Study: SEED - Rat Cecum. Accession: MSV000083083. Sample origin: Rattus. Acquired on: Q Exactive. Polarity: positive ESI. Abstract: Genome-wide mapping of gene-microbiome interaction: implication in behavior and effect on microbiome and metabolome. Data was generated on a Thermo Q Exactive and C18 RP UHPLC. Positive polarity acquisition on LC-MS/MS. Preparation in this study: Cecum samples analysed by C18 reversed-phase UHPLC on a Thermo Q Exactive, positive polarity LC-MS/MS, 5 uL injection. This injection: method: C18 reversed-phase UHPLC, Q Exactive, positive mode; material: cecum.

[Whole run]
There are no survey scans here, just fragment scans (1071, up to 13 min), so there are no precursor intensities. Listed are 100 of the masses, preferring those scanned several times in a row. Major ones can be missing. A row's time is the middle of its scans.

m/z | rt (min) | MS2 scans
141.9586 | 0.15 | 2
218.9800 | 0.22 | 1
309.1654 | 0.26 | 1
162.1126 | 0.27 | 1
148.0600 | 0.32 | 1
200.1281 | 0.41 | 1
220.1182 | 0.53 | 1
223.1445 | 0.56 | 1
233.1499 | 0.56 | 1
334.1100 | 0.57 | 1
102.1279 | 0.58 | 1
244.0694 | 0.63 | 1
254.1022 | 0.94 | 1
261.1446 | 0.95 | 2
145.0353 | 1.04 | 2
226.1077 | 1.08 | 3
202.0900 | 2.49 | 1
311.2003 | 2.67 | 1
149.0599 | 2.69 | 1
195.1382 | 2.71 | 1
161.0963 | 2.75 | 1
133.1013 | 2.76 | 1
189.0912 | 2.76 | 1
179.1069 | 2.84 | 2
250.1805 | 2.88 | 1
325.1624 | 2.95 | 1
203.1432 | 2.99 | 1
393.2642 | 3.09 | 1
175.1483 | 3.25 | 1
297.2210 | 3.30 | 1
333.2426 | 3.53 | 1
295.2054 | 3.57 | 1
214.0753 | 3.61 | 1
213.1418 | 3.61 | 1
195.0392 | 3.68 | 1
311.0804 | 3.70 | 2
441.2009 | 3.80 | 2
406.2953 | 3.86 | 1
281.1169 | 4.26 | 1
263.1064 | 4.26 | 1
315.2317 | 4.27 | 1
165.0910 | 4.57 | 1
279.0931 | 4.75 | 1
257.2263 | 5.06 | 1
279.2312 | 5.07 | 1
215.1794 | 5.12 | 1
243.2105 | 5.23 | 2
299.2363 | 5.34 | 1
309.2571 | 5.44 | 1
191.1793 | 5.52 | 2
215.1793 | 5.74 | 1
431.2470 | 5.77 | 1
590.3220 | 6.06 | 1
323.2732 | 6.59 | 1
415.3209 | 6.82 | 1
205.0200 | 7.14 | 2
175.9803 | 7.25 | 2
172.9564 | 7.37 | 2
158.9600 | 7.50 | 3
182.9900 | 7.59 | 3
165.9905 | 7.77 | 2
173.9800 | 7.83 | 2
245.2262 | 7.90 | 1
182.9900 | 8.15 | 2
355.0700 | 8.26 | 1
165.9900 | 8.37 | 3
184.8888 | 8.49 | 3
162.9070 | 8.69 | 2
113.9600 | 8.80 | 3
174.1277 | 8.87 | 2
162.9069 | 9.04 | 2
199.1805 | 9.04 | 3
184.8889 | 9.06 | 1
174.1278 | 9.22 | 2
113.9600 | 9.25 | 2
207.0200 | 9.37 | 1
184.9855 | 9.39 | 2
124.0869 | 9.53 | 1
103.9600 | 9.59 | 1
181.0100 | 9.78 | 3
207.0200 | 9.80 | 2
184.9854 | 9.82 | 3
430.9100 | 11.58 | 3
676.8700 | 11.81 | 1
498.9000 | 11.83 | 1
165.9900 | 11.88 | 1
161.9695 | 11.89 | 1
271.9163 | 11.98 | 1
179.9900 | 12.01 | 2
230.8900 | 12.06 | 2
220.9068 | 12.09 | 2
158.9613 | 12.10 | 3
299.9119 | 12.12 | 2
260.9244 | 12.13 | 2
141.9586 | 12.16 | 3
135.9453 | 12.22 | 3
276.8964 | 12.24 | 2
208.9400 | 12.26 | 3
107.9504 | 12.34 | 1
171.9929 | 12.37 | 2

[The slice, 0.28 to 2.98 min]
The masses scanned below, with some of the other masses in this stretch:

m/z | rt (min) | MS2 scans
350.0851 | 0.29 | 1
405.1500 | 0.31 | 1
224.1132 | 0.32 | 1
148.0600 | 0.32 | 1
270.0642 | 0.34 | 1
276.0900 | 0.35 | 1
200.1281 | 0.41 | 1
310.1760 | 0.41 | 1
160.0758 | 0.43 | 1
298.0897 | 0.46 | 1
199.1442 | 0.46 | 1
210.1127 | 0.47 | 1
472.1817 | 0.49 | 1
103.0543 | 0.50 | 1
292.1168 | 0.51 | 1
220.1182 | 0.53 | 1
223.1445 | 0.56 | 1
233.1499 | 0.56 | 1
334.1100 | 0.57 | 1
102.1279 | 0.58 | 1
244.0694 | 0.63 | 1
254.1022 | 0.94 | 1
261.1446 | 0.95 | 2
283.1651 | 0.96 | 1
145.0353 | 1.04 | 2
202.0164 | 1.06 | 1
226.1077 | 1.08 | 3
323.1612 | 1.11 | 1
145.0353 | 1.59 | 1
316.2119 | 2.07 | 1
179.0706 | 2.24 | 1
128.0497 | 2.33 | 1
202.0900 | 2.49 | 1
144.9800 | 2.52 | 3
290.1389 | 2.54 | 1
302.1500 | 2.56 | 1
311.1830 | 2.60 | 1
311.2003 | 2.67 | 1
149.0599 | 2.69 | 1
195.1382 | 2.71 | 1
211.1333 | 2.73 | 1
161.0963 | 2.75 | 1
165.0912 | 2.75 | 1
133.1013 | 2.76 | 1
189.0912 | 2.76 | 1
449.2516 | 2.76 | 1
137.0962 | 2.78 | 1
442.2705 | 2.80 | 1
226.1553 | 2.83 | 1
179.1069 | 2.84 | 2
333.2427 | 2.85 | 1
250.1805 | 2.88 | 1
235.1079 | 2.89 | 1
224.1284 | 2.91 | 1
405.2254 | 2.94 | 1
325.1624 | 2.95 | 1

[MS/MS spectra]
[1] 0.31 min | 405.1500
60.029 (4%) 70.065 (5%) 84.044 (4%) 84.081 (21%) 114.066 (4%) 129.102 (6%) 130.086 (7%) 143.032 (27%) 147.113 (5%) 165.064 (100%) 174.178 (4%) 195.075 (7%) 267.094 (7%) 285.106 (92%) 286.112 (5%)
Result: Low-mass fragments fit 147.113 C6H15N2O2+, 130.086 C6H12NO2+, 129.102 C6H13N2O+, 84.081 C5H10N+. Often a marker: 84.081 (lysine or pipecolate immonium); isomers are possible.

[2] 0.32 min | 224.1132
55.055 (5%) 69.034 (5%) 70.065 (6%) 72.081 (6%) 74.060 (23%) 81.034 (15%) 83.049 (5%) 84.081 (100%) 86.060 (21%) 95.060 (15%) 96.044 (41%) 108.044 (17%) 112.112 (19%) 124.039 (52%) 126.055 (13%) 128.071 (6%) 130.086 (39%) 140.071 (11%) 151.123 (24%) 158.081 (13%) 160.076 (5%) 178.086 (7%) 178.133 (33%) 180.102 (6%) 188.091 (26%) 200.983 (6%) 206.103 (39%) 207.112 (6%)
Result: Tentative composition C8H18NO6+. Estimated probability 0.89.
Candidates for C8H17NO6 [M+H]+, with the chance of each: N-(1,3,4,5,6-pentahydroxyhexan-2-yl)acetamide, CC(=O)NC(CO)C(O)C(O)C(O)CO (34%) | not listed (66%)
Peak assignments: 206.103 = C8H16NO5+ (H2O lost) | 188.091 = C8H14NO4+ (2 H2O lost) | 158.081 = C7H12NO3+ | 140.071 = C7H10NO2+ | 130.086 = C6H12NO2+ (C2H6O4 lost) | 128.071 = C6H10NO2+ | 126.055 = C6H8NO2+ | 124.039 = C6H6NO2+ | 112.112 = C7H14N+ (CH4O6 lost) | 108.044 = C6H6NO+ | 96.044 = C5H6NO+ | 86.060 = C4H8NO+ (C4H10O5 lost) | 84.081 = C5H10N+ (C3H8O6 lost) | 83.049 = C5H7O+ | 81.034 = C5H5O+ | 74.060 = C3H8NO+ (C5H10O5 lost) | 72.081 = C4H10N+ (C4H8O6 lost) | 70.065 = C4H8N+ (C4H10O6 lost) | 69.034 = C4H5O+ | 55.055 = C4H7+ (C4H11NO6 lost)

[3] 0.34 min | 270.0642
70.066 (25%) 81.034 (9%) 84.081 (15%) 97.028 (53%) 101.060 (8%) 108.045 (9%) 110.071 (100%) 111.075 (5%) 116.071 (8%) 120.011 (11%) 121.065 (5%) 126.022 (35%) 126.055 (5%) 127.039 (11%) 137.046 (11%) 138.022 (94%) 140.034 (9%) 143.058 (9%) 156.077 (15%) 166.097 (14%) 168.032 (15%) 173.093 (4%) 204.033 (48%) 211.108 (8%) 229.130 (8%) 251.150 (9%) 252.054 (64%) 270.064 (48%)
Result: Precursor loses H2O to 252.054, C5H8O4 to 138.022. Low-mass fragments fit 166.097 C8H12N3O+, 156.077 C6H10N3O2+, 140.034 C6H6NO3+, 137.046 C5H5N4O+, 127.039 C6H7O3+, 116.071 C5H10NO2+, 110.071 C5H8N3+, 108.045 C6H6NO+, 101.060 C5H9O2+, 97.028 C5H5O2+, 84.081 C5H10N+, 81.034 C5H5O+, 70.066 C4H8N+. Often a marker: 110.071 (histidine immonium), 84.081 (lysine or pipecolate immonium), 70.066 (proline immonium); isomers are possible.

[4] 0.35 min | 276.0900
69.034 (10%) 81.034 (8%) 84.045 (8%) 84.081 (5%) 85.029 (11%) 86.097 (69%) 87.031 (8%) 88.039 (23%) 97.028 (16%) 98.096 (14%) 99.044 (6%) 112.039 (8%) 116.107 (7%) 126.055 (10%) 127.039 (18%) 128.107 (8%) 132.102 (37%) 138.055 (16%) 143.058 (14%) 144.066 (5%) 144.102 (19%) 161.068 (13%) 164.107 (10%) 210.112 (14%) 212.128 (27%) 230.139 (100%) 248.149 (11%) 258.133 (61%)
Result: Low-mass fragments fit 164.107 C10H14NO+, 144.102 C7H14NO2+, 138.055 C7H8NO2+, 132.102 C6H14NO2+, 128.107 C7H14NO+, 127.039 C6H7O3+, 126.055 C6H8NO2+, 116.107 C6H14NO+, 112.039 C5H6NO2+, 99.044 C5H7O2+, 98.096 C6H12N+, 97.028 C5H5O2+, 88.039 C3H6NO2+, 86.097 C5H12N+, 85.029 C4H5O2+, 84.081 C5H10N+, 84.045 C4H6NO+, 81.034 C5H5O+, 69.034 C4H5O+. Often a marker: 86.097 (leucine or isoleucine immonium); isomers are possible.

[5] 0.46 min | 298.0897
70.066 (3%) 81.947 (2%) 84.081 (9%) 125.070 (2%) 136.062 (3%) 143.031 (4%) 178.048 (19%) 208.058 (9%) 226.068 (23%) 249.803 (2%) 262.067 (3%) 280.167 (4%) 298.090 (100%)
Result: C11H17NNaO7+; most likely C11H17NO7 as [M+Na]+. No structure assigned. Estimated probability 0.96.
Candidates for C11H17NO7 [M+Na]+, with the chance of each: CC(O)=NC1C2OCC(O2)C(O)C1OC(C)C(=O)O (22%) | C=CC(=O)N(C(C)=O)C1C(O)OC(CO)C(O)C1O (16%) | not listed (62%)
Peak assignments: 298.090 = precursor | 226.068 = C8H13NNaO5+ (C3H4O2 lost) | 208.058 = C8H11NNaO4+ (C3H6O3 lost) | 178.048 = C7H9NNaO3+ (C4H8O4 lost) | 143.031 = C4H8NaO4+ (C7H9NO3 lost) | 84.081 = C5H10N+ | 70.066 = C4H8N+

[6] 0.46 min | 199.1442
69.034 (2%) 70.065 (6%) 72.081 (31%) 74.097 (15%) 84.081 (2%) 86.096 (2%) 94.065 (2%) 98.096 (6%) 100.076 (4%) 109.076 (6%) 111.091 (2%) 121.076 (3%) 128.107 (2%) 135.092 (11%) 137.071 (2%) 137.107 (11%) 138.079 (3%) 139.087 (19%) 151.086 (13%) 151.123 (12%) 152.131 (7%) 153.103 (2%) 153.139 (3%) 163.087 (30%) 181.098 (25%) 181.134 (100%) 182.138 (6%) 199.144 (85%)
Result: Composition C10H19N2O2+; not identified further. Estimated probability 0.98.
Peak assignments: 199.144 = precursor | 181.134 = C10H17N2O+ (H2O lost) | 151.123 = C9H15N2+ (CH4O2 lost) | 151.086 = C8H11N2O+ | 139.087 = C7H11N2O+ (C3H8O lost) | 137.107 = C8H13N2+ (C2H6O2 lost) | 135.092 = C8H11N2+ | 109.076 = C6H9N2+ (C4H10O2 lost) | 98.096 = C6H12N+ (C4H7NO2 lost) | 74.097 = C4H12N+ (C6H7NO2 lost) | 72.081 = C4H10N+ (C6H9NO2 lost) | 70.065 = C4H8N+ (C6H11NO2 lost)

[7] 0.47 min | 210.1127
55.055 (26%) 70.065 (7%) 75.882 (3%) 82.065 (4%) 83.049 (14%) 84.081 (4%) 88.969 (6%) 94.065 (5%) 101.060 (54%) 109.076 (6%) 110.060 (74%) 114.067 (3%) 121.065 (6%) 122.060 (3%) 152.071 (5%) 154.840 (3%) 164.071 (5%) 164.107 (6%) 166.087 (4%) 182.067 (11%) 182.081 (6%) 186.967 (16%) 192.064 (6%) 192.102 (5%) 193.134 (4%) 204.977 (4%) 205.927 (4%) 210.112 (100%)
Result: Composition C11H16NO3+; not identified further. Estimated probability 0.99.
Peak assignments: 210.112 = precursor | 192.102 = C11H14NO2+ (H2O lost) | 182.081 = C9H12NO3+ (C2H4 lost) | 166.087 = C9H12NO2+ (C2H4O lost) | 164.107 = C10H14NO+ (CH2O2 lost) | 164.071 = C9H10NO2+ (C2H6O lost) | 152.071 = C8H10NO2+ (C3H6O lost) | 122.060 = C7H8NO+ (C4H8O2 lost) | 121.065 = C8H9O+ (C3H7NO2 lost) | 110.060 = C6H8NO+ (C5H8O2 lost) | 101.060 = C5H9O2+ (C6H7NO lost) | 94.065 = C6H8N+ (C5H8O3 lost) | 84.081 = C5H10N+ (C6H6O3 lost) | 83.049 = C5H7O+ (C6H9NO2 lost) | 82.065 = C5H8N+ (C6H8O3 lost) | 70.065 = C4H8N+ (C7H8O3 lost) | 55.055 = C4H7+ (C7H9NO3 lost)

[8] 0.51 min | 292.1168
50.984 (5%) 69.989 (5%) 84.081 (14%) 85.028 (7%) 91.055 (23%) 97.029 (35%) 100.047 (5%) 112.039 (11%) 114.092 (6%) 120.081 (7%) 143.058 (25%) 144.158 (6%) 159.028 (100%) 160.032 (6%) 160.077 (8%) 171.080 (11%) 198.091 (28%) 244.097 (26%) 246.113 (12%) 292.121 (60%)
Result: Low-mass fragments fit 120.081 C8H10N+, 114.092 C6H12NO+, 112.039 C5H6NO2+, 97.029 C5H5O2+, 91.055 C7H7+, 85.028 C4H5O2+, 84.081 C5H10N+. Often a marker: 91.055 (benzyl or tropylium); isomers are possible.

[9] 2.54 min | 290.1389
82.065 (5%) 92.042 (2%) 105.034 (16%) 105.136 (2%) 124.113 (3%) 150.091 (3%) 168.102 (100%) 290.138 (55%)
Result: C16H19NO4, seen as [M+H]+. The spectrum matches Benzoylecgonine, CN1C2CCC1C(C(=O)O)C(OC(=O)c1ccccc1)C2 (MSI level 2). Class: Benzene and substituted derivatives.
Peak assignments: 290.138 = precursor | 168.102 = C9H14NO2+ (C7H6O2 lost) | 150.091 = C9H12NO+ (C7H8O3 lost) | 124.113 = C8H14N+ (C8H6O4 lost) | 105.034 = C7H5O+ benzoyl | 82.065 = C5H8N+

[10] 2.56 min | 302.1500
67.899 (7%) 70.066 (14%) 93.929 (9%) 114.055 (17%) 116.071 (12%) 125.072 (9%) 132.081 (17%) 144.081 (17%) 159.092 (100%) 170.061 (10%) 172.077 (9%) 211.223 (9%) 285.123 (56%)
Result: [M+H]+ of C16H19N3O3: trp-pro, NC(Cc1c[nH]c2ccccc12)C(=O)N1CCCC1C(=O)O, or an isomer much like it. Estimated probability 0.92. Likely class: Carboxylic acids and derivatives.
Peak assignments: 285.123 = C16H17N2O3+ (NH3 lost) | 172.077 = C11H10NO+ (C5H10N2O2 lost) | 170.061 = C11H8NO+ (C5H12N2O2 lost) | 159.092 = C10H11N2+ (C6H9NO3 lost) | 144.081 = C10H10N+ (C6H10N2O3 lost) | 132.081 = C9H10N+ (C7H10N2O3 lost) | 125.072 = C6H9N2O+ (C10H11NO2 lost) | 116.071 = C5H10NO2+ (C11H10N2O lost) | 114.055 = C5H8NO2+ (C11H12N2O lost) | 70.066 = C4H8N+

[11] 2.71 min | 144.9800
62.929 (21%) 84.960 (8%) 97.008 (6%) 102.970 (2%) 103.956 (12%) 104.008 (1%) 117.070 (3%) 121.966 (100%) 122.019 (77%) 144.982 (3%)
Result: Likely inorganic or metal-containing ion. Estimated probability 0.80.

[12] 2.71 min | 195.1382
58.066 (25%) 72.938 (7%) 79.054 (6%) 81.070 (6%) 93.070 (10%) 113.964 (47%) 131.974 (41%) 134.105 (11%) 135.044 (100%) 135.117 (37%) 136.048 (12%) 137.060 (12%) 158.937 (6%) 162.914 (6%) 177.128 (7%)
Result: C12H19O2+; most likely C12H18O2 as [M+H]+. No structure assigned. Much of the strong signal is not assigned to this ion.

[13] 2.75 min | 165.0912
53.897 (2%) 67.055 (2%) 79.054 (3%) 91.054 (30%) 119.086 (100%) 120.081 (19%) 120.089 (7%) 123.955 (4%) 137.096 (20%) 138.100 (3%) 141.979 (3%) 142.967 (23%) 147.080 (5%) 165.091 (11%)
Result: Ranked ion formulas (unconfirmed): C10H13O2+ 0.91. If C10H13O2+: peaks explained: 147.080 C10H11O+, 137.096 C9H13O+, 119.086 C9H11+, 91.054 C7H7+. Precursor loses CO to 137.096, CH2O2 to 119.086.

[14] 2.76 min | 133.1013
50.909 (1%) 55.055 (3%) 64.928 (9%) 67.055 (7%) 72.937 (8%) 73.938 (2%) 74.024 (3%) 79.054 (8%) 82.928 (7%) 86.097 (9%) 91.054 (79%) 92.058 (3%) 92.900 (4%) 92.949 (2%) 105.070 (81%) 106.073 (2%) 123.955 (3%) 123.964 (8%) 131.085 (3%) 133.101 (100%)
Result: Precursor loses C2H4 to 105.070, C3H6 to 91.054. Low-mass fragments fit 105.070 C8H9+, 91.054 C7H7+, 79.054 C6H7+, 67.055 C5H7+. Often a marker: 91.054 (benzyl or tropylium); isomers are possible.

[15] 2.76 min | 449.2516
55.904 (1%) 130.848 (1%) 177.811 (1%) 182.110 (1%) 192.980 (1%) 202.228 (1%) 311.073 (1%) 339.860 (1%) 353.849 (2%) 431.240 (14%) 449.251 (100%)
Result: Tentative composition C23H38NaO7+. A better scan would help confirm this. Estimated probability 0.89.
Peak assignments: 449.251 = precursor | 431.240 = C23H36NaO6+ (H2O lost)

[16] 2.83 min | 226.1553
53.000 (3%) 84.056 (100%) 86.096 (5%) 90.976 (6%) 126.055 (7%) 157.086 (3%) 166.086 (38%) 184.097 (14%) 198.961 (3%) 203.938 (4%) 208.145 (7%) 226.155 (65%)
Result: C11H20N3O2+; most likely C11H19N3O2 as [M+H]+. No structure assigned. A better scan would help confirm this. Estimated probability 0.78.
Peak assignments: 226.155 = precursor | 208.145 = C11H18N3O+ (H2O lost) | 166.086 = C9H12NO2+ (C2H8N2 lost) | 126.055 = C6H8NO2+ (C5H12N2 lost) | 86.096 = C5H12N+ (C6H8N2O2 lost) | 84.056 = C3H6N3+ (C8H14O2 lost)

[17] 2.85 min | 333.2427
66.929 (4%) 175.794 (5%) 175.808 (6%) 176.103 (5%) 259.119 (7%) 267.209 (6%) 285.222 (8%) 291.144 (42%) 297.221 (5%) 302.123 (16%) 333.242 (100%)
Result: Composition C21H33O3+; not identified further. A better scan would help confirm this.

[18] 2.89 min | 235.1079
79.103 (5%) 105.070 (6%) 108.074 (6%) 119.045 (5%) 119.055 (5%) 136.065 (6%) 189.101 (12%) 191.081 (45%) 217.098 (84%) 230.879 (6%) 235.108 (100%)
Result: Tentatively 4-(2-hydroxyethyl)-6,7-dimethyl-1H-quinoxaline-2,3-dione, Cc1cc2[nH]c(=O)c(=O)n(CCO)c2cc1C (C12H14N2O3, [M+H]+). Estimated probability 0.52.
Candidates for C12H14N2O3 [M+H]+, with the chance of each: 4-(2-hydroxyethyl)-6,7-dimethyl-1H-quinoxaline-2,3-dione, Cc1cc2[nH]c(=O)c(=O)n(CCO)c2cc1C (52%) | not listed (48%)
Peak assignments: 235.108 = precursor | 217.098 = C12H13N2O2+ (H2O lost) | 191.081 = C10H11N2O2+ (C2H4O lost) | 189.101 = C11H13N2O+ (CH2O2 lost) | 119.045 = C3H7N2O3+ (C9H8 lost) | 105.070 = C8H9+ (C4H6N2O3 lost)

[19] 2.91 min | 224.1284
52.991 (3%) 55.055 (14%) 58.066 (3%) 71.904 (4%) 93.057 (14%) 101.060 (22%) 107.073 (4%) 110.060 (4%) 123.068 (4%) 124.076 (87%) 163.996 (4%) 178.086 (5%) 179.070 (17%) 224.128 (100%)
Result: Composition C12H18NO3+; not identified further. Estimated probability 1.00.
Peak assignments: 224.128 = precursor | 179.070 = C10H11O3+ (C2H7N lost) | 178.086 = C10H12NO2+ (C2H6O lost) | 124.076 = C7H10NO+ (C5H8O2 lost) | 110.060 = C6H8NO+ (C6H10O2 lost) | 101.060 = C5H9O2+ (C7H9NO lost) | 93.057 = C6H7N+• | 55.055 = C4H7+ (C8H11NO3 lost)

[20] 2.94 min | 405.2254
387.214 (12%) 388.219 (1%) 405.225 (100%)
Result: C21H34NaO6+; most likely C21H34O6 as [M+Na]+. No structure assigned. Estimated probability 0.93.
Peak assignments: 405.225 = precursor | 387.214 = C21H32NaO5+ (H2O lost)

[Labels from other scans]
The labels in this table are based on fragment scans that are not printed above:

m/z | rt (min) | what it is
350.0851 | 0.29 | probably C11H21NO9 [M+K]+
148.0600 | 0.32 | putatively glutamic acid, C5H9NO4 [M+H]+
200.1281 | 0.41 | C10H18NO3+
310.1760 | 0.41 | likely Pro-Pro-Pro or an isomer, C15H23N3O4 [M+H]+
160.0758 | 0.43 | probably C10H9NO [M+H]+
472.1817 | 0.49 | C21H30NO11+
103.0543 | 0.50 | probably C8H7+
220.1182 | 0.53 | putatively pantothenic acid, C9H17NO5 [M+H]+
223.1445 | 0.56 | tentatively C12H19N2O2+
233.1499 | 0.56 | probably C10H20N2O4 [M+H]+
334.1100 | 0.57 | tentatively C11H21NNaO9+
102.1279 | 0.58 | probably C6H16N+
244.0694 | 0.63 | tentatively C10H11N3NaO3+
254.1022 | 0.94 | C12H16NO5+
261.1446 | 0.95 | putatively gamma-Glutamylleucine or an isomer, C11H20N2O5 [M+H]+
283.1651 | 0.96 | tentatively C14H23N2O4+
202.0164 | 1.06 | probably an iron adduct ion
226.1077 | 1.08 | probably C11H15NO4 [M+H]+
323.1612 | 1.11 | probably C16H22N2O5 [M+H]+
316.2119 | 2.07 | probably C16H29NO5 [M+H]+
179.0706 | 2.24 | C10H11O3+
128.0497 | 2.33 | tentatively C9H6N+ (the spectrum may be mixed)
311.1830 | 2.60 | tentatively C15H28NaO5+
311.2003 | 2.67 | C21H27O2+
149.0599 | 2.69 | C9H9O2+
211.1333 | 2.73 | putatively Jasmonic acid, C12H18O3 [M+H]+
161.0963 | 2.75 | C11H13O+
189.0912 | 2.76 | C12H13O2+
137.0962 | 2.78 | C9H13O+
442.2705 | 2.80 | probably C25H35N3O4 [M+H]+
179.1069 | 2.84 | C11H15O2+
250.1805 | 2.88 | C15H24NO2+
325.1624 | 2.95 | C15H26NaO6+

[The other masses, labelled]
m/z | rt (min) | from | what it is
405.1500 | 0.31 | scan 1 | unknown
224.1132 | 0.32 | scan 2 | tentatively C8H18NO6+
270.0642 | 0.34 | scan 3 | unknown
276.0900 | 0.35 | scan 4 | unknown
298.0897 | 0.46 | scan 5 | probably C11H17NO7 [M+Na]+
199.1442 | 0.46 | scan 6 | C10H19N2O2+
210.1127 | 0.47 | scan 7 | C11H16NO3+
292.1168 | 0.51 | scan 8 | unknown
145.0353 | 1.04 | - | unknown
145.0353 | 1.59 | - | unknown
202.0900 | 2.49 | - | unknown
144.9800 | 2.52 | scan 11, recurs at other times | probably an inorganic or metal-containing ion (perhaps background, or a peak's tail)
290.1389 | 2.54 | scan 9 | putatively Benzoylecgonine, C16H19NO4 [M+H]+
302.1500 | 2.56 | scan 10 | trp-pro or an isomer, C16H19N3O3 [M+H]+
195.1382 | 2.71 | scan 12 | probably C12H18O2 [M+H]+ (the spectrum may be mixed)
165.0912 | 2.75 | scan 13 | unknown
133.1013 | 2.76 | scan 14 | unknown
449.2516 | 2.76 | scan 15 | tentatively C23H38NaO7+
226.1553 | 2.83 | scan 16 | probably C11H19N3O2 [M+H]+
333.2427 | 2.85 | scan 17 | probably C21H33O3+
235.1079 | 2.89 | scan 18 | tentatively 4-(2-hydroxyethyl)-6,7-dimethyl-1H-quinoxaline-2,3-dione, C12H14N2O3 [M+H]+
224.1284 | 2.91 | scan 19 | C12H18NO3+
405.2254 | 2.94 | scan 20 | probably C21H34O6 [M+Na]+